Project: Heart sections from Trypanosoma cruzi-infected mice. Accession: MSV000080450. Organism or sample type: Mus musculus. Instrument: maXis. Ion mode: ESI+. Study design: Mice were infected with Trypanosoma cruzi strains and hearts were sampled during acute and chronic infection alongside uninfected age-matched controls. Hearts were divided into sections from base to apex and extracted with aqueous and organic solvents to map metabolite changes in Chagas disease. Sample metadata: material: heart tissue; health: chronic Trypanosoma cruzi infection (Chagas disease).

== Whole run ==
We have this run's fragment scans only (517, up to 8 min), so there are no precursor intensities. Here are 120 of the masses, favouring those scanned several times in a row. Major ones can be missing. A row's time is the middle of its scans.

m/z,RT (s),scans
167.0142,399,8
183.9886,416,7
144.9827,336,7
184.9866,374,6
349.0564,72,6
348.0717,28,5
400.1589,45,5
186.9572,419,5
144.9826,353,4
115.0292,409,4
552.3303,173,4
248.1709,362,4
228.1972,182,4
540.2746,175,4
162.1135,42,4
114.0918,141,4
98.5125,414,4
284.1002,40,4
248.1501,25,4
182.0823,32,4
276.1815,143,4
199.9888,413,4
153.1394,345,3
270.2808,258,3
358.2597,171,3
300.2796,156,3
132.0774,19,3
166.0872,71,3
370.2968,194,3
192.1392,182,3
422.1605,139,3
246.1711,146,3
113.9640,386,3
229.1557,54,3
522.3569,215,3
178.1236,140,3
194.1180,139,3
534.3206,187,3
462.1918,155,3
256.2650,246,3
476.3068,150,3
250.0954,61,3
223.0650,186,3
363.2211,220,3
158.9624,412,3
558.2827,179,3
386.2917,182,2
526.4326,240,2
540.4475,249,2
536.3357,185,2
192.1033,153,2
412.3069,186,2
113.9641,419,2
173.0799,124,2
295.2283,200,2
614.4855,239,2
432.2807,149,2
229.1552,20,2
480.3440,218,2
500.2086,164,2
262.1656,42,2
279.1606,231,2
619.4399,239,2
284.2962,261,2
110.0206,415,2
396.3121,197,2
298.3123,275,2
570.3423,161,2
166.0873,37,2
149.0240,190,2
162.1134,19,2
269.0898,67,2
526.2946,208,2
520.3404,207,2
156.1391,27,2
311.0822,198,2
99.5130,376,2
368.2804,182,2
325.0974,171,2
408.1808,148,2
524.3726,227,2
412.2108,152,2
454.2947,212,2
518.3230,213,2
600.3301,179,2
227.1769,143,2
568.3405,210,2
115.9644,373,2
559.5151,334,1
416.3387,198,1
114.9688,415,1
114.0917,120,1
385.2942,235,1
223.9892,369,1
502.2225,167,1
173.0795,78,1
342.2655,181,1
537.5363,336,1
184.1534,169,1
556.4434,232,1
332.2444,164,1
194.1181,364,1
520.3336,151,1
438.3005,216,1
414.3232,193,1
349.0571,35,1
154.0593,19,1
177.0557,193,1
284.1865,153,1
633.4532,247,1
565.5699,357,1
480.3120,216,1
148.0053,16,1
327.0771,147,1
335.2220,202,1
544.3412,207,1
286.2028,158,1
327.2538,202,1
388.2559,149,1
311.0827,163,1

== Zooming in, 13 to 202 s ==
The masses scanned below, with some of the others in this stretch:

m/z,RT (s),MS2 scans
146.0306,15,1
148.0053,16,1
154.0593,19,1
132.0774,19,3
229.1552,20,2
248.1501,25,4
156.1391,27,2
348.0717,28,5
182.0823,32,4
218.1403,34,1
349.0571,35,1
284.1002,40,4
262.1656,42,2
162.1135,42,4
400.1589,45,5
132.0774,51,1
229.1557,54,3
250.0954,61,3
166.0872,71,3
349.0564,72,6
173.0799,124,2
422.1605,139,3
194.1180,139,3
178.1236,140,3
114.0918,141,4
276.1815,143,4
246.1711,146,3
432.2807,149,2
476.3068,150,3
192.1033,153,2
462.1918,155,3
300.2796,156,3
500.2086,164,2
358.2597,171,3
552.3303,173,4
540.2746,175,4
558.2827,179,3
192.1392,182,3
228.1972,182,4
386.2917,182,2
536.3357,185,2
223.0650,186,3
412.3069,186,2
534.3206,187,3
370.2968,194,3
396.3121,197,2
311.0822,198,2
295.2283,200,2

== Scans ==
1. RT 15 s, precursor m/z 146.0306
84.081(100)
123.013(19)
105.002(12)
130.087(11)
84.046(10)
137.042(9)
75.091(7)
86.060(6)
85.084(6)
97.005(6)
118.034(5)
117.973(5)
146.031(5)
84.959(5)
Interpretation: Fragments with one fitting formula: 84.046 C4H6NO+.

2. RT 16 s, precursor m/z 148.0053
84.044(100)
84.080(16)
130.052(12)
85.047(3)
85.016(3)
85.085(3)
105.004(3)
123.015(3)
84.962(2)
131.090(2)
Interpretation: Tentatively Homocysteic acid, NC(CCS(=O)(=O)O)C(=O)O (C4H9NO5S, [M+H-2H2O]+). A better scan would help confirm this. Confidence 0.69.
Peak assignments:
- 84.044: C4H6NO+ (loss of O2S)
Ranked candidates for C4H9NO5S [M+H-2H2O]+:
- Homocysteic acid, NC(CCS(=O)(=O)O)C(=O)O, p=0.69
- something else, p=0.31

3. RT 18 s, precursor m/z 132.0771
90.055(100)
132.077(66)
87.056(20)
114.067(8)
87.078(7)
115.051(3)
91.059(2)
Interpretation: Tentatively Creatine, CN(CC(=O)O)C(=N)N (C4H9N3O2, [M+H]+). A better scan would help confirm this. Confidence 0.68.
Peak assignments:
- 132.077: C4H10N3O2+ (precursor)
- 114.067: C4H8N3O+ (loss of H2O)
- 90.055: C3H8NO2+ (loss of CH2N2)
- 87.056: C3H7N2O+ (loss of CH3NO)
Ranked candidates for C4H9N3O2 [M+H]+:
- Creatine, CN(CC(=O)O)C(=N)N, p=0.68
- something else, p=0.32

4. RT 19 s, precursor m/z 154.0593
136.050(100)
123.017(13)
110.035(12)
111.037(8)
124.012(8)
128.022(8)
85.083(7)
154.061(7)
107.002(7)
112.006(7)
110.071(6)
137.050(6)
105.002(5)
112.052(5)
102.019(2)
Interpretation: Elutes with scan 3, and the two masses fit one molecule, C4H9N3O2, as [M+H]+ there and [M+Na]+ here. So this ion is probably C4H9N3NaO2+.
Peak assignments:
- 136.050: C4H7N3NaO+ (loss of H2O)
- 123.017: C3H4N2NaO2+ (loss of CH5N)
- 112.052: C4H6N3O+
Ranked candidates for C4H9N3O2 [M+Na]+:
- Creatine, CN(CC(=O)O)C(=N)N, p=0.20
- 2-carbamimidamidopropanoic acid, CC(NC(=N)N)C(=O)O, p=0.04
- something else, p=0.76

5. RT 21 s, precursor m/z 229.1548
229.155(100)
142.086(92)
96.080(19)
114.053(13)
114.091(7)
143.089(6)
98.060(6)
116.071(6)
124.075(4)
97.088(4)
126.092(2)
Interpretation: Tentatively Tmap, CC(C(=O)N1CCCC1C(=O)[O-])[N+](C)(C)C (C11H21N2O3, [M]+). Confidence 0.69.
Peak assignments:
- 229.155: C11H21N2O3+ (precursor)
- 142.086: C7H12NO2+ (loss of C4H9NO)
- 124.075: C7H10NO+
- 116.071: C5H10NO2+
- 114.091: C6H12NO+
- 98.060: C5H8NO+
- 96.080: C6H10N+
Ranked candidates:
- Tmap, CC(C(=O)N1CCCC1C(=O)[O-])[N+](C)(C)C as [M]+, p=0.69
- C[N+](C)(C)CCC(=O)N1CCCC1C(=O)O as [M]+ (in silico), p=0.03
- something else, p=0.28

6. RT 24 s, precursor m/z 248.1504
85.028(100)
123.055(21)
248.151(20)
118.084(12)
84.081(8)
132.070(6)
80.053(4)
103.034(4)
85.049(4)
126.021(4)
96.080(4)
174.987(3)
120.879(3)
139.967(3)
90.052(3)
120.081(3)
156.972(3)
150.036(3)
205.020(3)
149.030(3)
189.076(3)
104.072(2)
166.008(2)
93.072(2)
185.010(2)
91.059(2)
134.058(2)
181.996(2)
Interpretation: Composition C11H22NO5+; not identified further. A better scan would help confirm this. Confidence 0.90.
Peak assignments:
- 248.151: C11H22NO5+ (precursor)
- 85.028: C4H5O2+
- 84.081: C5H10N+

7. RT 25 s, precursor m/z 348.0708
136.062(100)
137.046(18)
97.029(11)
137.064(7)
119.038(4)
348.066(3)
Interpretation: [M+H]+ of C10H14N5O7P, probably adenosine 5'-monophosphate, Nc1ncnc2c1ncn2C1OC(COP(=O)(O)O)C(O)C1O. Confidence 0.81. Class: Purine nucleotides.
Peak assignments:
- 97.029: C5H5O2+
Ranked candidates for C10H14N5O7P [M+H]+:
- adenosine 5'-monophosphate, Nc1ncnc2c1ncn2C1OC(COP(=O)(O)O)C(O)C1O, p=0.81
- 3'-AMP, Nc1ncnc2c1ncn2C1OC(CO)C(OP(=O)(O)O)C1O, p=0.03
- something else, p=0.16

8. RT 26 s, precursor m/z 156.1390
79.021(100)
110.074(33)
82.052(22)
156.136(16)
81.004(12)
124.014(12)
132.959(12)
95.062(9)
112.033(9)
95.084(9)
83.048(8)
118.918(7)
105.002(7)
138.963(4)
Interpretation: Ion formula probably C9H18NO+. A better scan would help confirm this. Much of the strong signal is not assigned to this ion.

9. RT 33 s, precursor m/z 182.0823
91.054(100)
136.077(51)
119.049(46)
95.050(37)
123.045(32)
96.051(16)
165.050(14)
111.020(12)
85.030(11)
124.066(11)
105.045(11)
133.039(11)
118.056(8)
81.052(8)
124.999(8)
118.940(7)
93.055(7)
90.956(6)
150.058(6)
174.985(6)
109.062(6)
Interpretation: [M+H]+ of C9H11NO3, probably Tyrosine, NC(Cc1ccc(O)cc1)C(=O)O. Confidence 0.83. Class: Carboxylic acids and derivatives. A better scan would help confirm this.
Peak assignments:
- 136.077: C8H10NO+ tyrosine immonium
- 123.045: C7H7O2+ (loss of C2H5NO)
- 119.049: C8H7O+ (loss of CH5NO2)
- 95.050: C6H7O+ from *c1ccc(O)cc1
- 93.055: C3H9O3+ (loss of C6H3N)
- 91.054: C7H7+ benzyl/tropylium
Ranked candidates for C9H11NO3 [M+H]+:
- Tyrosine, NC(Cc1ccc(O)cc1)C(=O)O, p=0.83
- something else, p=0.17

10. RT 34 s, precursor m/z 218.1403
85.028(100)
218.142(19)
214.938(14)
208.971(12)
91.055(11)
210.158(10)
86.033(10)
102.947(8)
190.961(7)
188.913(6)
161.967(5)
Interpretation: Ion formula probably C10H20NO4+. Confidence 0.62.
Peak assignments:
- 218.142: C10H20NO4+ (precursor)
- 91.055: C7H7+
- 85.028: C4H5O2+

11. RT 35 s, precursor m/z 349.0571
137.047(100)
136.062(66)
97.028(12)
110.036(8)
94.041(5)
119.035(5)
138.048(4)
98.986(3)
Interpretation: Tentatively Inosine-5'-monophosphate, O=c1nc[nH]c2c1ncn2C1OC(COP(=O)(O)O)C(O)C1O (C10H13N4O8P, [M+H]+). Confidence 0.67. Class: Purine nucleotides.
Peak assignments:
- 136.062: C4H10NO4+
- 97.028: C5H5O2+
Ranked candidates for C10H13N4O8P [M+H]+:
- Inosine-5'-monophosphate, O=c1nc[nH]c2c1ncn2C1OC(COP(=O)(O)O)C(O)C1O, p=0.67
- something else, p=0.33

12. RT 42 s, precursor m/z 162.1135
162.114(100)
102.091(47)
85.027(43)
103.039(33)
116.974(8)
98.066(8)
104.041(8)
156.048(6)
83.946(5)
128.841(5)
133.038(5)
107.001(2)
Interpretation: Composition C7H16NO3+; not identified further. A better scan would help confirm this. Confidence 0.98.
Peak assignments:
- 162.114: C7H16NO3+ (precursor)
- 103.039: C4H7O3+ (loss of C3H9N)
- 102.091: C5H12NO+ (loss of C2H4O2)

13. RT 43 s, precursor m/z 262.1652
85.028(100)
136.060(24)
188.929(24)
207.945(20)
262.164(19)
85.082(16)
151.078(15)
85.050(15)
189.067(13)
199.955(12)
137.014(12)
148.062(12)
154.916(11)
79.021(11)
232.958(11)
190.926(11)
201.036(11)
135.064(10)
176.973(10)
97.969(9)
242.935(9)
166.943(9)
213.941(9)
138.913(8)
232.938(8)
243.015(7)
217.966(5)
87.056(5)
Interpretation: Ion formula probably C12H24NO5+. A better scan would help confirm this.

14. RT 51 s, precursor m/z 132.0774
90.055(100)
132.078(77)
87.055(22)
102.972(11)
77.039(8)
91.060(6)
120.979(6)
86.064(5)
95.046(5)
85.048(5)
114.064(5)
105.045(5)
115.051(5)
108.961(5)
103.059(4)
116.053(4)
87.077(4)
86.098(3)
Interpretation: [M+H]+ of C4H9N3O2, probably Creatine, CN(CC(=O)O)C(=N)N. Confidence 0.79. Class: Carboxylic acids and derivatives. A better scan would help confirm this.
Peak assignments:
- 132.078: C4H10N3O2+ (precursor)
- 115.051: C4H7N2O2+ (loss of NH3)
- 90.055: C3H8NO2+ (loss of CH2N2)
- 87.055: C3H7N2O+ (loss of CH3NO)
Ranked candidates for C4H9N3O2 [M+H]+:
- Creatine, CN(CC(=O)O)C(=N)N, p=0.79
- 2-carbamimidamidopropanoic acid, CC(NC(=N)N)C(=O)O, p=0.03
- something else, p=0.18

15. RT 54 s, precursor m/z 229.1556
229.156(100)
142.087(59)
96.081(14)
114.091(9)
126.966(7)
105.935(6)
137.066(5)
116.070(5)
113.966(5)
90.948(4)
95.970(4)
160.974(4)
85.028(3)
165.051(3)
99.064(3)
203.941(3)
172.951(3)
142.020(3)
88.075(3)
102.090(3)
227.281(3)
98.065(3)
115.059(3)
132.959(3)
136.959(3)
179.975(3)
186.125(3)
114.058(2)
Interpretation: Tentatively Tmap, CC(C(=O)N1CCCC1C(=O)[O-])[N+](C)(C)C (C11H21N2O3, [M]+). A better scan would help confirm this. Confidence 0.63.
Peak assignments:
- 229.156: C11H21N2O3+ (precursor)
- 142.087: C7H12NO2+ (loss of C4H9NO)
- 116.070: C5H10NO2+
- 114.091: C6H12NO+
- 102.090: C5H12NO+
- 96.081: C6H10N+
- 88.075: C4H10NO+
- 85.028: C4H5O2+
Ranked candidates for C11H20N2O3 [M]+:
- Tmap, CC(C(=O)N1CCCC1C(=O)[O-])[N+](C)(C)C, p=0.63
- something else, p=0.37

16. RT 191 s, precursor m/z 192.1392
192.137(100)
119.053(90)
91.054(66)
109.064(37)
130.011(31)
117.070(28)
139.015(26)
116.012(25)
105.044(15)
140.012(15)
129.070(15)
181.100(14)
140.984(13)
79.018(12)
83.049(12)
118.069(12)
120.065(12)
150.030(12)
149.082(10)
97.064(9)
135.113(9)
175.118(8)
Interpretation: Composition C12H18NO+; not identified further. Much of the strong signal is not assigned to this ion.

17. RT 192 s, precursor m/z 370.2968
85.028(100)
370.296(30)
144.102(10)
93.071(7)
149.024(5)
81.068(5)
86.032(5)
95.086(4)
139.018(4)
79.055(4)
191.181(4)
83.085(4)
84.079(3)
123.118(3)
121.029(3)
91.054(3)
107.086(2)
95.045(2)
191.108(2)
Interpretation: Ion C21H40NO4+, likely [M]+ of C21H40NO4; structure open. Confidence 0.82. Class: Fatty Acyls.
Peak assignments:
- 370.296: C21H40NO4+ (precursor)
- 191.181: C14H23+
- 144.102: C7H14NO2+
- 95.086: C7H11+
- 93.071: C7H9+
- 85.028: C4H5O2+
- 79.055: C6H7+

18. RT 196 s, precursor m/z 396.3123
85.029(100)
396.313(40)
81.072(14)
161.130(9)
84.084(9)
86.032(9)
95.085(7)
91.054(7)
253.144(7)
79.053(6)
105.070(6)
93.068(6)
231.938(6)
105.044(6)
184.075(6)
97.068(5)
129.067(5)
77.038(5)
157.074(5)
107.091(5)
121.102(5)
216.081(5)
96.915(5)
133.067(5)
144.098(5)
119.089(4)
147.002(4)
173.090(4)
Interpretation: Ion formula probably C23H42NO4+. Confidence 0.75. Class: Fatty Acyls.
Peak assignments:
- 396.313: C23H42NO4+ (precursor)
- 253.144: C14H21O4+
- 133.067: C9H9O+
- 121.102: C9H13+
- 105.070: C8H9+
- 95.085: C7H11+
- 91.054: C7H7+
- 85.029: C4H5O2+
- 81.072: C6H9+
- 79.053: C6H7+
- 77.038: C6H5+

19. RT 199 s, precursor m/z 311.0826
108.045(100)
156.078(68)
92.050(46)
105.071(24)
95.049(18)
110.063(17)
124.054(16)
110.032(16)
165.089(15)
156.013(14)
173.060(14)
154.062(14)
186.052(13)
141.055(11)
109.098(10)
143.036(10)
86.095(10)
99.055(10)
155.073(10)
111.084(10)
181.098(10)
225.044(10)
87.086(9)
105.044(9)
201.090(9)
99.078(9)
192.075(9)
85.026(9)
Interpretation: [M+H]+ of C12H14N4O4S, probably Sulfadimethoxine, COc1cc(NS(=O)(=O)c2ccc(N)cc2)nc(OC)n1. Confidence 0.78. Class: Benzene and substituted derivatives.
Peak assignments:
- 225.044: C8H9N4O2S+ (loss of C4H6O2)
- 186.052: C6H8N3O4+
- 181.098: C9H13N2O2+
- 156.078: C6H10N3O2+ from *Nc1cc(OC)nc(OC)n1
- 156.013: C6H6NO2S+ from *S(=O)(=O)c1ccc(N)cc1
- 154.062: C6H8N3O2+ from *Nc1cc(OC)nc(OC)n1
- 141.055: C7H9O3+
- 108.045: C6H6NO+
- 105.071: C8H9+
- 105.044: C6H5N2+
- 99.055: C4H7N2O+
- 95.049: C6H7O+
- 92.050: C6H6N+ from *c1ccc(N)cc1
Ranked candidates for C12H14N4O4S [M+H]+:
- Sulfadimethoxine, COc1cc(NS(=O)(=O)c2ccc(N)cc2)nc(OC)n1, p=0.78
- sulphamoprine, COc1cc(OC)nc(NS(=O)(=O)c2ccc(N)cc2)n1, p=0.10
- Sulfadoxine, COc1ncnc(NS(=O)(=O)c2ccc(N)cc2)c1OC, p=0.04
- something else, p=0.08

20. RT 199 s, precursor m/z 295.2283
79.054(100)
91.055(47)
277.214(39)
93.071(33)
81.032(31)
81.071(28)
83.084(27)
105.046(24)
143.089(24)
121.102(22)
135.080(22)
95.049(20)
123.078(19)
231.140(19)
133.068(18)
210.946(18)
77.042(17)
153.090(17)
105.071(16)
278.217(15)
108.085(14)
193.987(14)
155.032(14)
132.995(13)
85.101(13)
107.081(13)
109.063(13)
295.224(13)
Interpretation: Ion formula probably C18H31O3+.

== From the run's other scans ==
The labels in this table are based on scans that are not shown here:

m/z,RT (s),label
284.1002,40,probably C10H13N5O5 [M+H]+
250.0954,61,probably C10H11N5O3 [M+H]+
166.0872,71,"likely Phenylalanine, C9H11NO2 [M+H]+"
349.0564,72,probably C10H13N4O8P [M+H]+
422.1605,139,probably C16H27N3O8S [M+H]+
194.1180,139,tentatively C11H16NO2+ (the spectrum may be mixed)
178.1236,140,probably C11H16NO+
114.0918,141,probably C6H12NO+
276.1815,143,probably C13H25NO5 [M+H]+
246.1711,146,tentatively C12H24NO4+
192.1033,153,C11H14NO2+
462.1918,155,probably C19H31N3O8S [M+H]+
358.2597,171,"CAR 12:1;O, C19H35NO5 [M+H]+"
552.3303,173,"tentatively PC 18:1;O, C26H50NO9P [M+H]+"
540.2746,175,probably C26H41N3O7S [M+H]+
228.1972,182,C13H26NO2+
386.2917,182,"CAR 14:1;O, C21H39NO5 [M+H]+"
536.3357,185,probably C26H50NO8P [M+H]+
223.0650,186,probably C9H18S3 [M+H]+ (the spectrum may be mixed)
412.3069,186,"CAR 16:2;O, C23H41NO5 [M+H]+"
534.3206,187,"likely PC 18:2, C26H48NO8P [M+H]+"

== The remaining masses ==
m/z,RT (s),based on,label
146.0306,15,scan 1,unknown
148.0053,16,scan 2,"tentatively Homocysteic acid, C4H9NO5S [M+H-2H2O]+"
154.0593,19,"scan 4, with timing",probably [M+Na]+ of the molecule that gives 132.0774 (tentatively Creatine)
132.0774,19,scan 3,"tentatively Creatine, C4H9N3O2 [M+H]+"
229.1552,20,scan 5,"tentatively Tmap, C11H21N2O3 [M]+"
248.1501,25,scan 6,probably C11H22NO5+
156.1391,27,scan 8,tentatively C9H18NO+ (the spectrum may be mixed)
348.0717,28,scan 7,"likely adenosine 5'-monophosphate, C10H14N5O7P [M+H]+"
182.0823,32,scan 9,"likely Tyrosine, C9H11NO3 [M+H]+"
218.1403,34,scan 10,tentatively C10H20NO4+
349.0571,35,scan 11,"tentatively Inosine-5'-monophosphate, C10H13N4O8P [M+H]+"
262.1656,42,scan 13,tentatively C12H24NO5+
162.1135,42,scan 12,probably C7H16NO3+
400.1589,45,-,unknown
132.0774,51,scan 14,"likely Creatine, C4H9N3O2 [M+H]+"
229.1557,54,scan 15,"tentatively Tmap, C11H21N2O3 [M]+"
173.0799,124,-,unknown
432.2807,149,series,"probably an ethoxylated polymer, in a series with steps of C2H4O"
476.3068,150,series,"probably an ethoxylated polymer, in a series with steps of C2H4O"
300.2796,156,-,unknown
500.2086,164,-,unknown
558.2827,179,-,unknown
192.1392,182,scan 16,probably C12H18NO+ (the spectrum may be mixed)
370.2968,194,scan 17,probably C21H40NO4 [M]+
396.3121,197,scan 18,tentatively C23H42NO4+
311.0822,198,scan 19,"likely Sulfadimethoxine, C12H14N4O4S [M+H]+, often an added standard"
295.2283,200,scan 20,tentatively C18H31O3+

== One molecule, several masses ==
- At 19 s, 2 masses probably come from one molecule, tentatively Creatine (C4H9N3O2): 132.0774 [M+H]+ and 154.0593 [M+Na]+.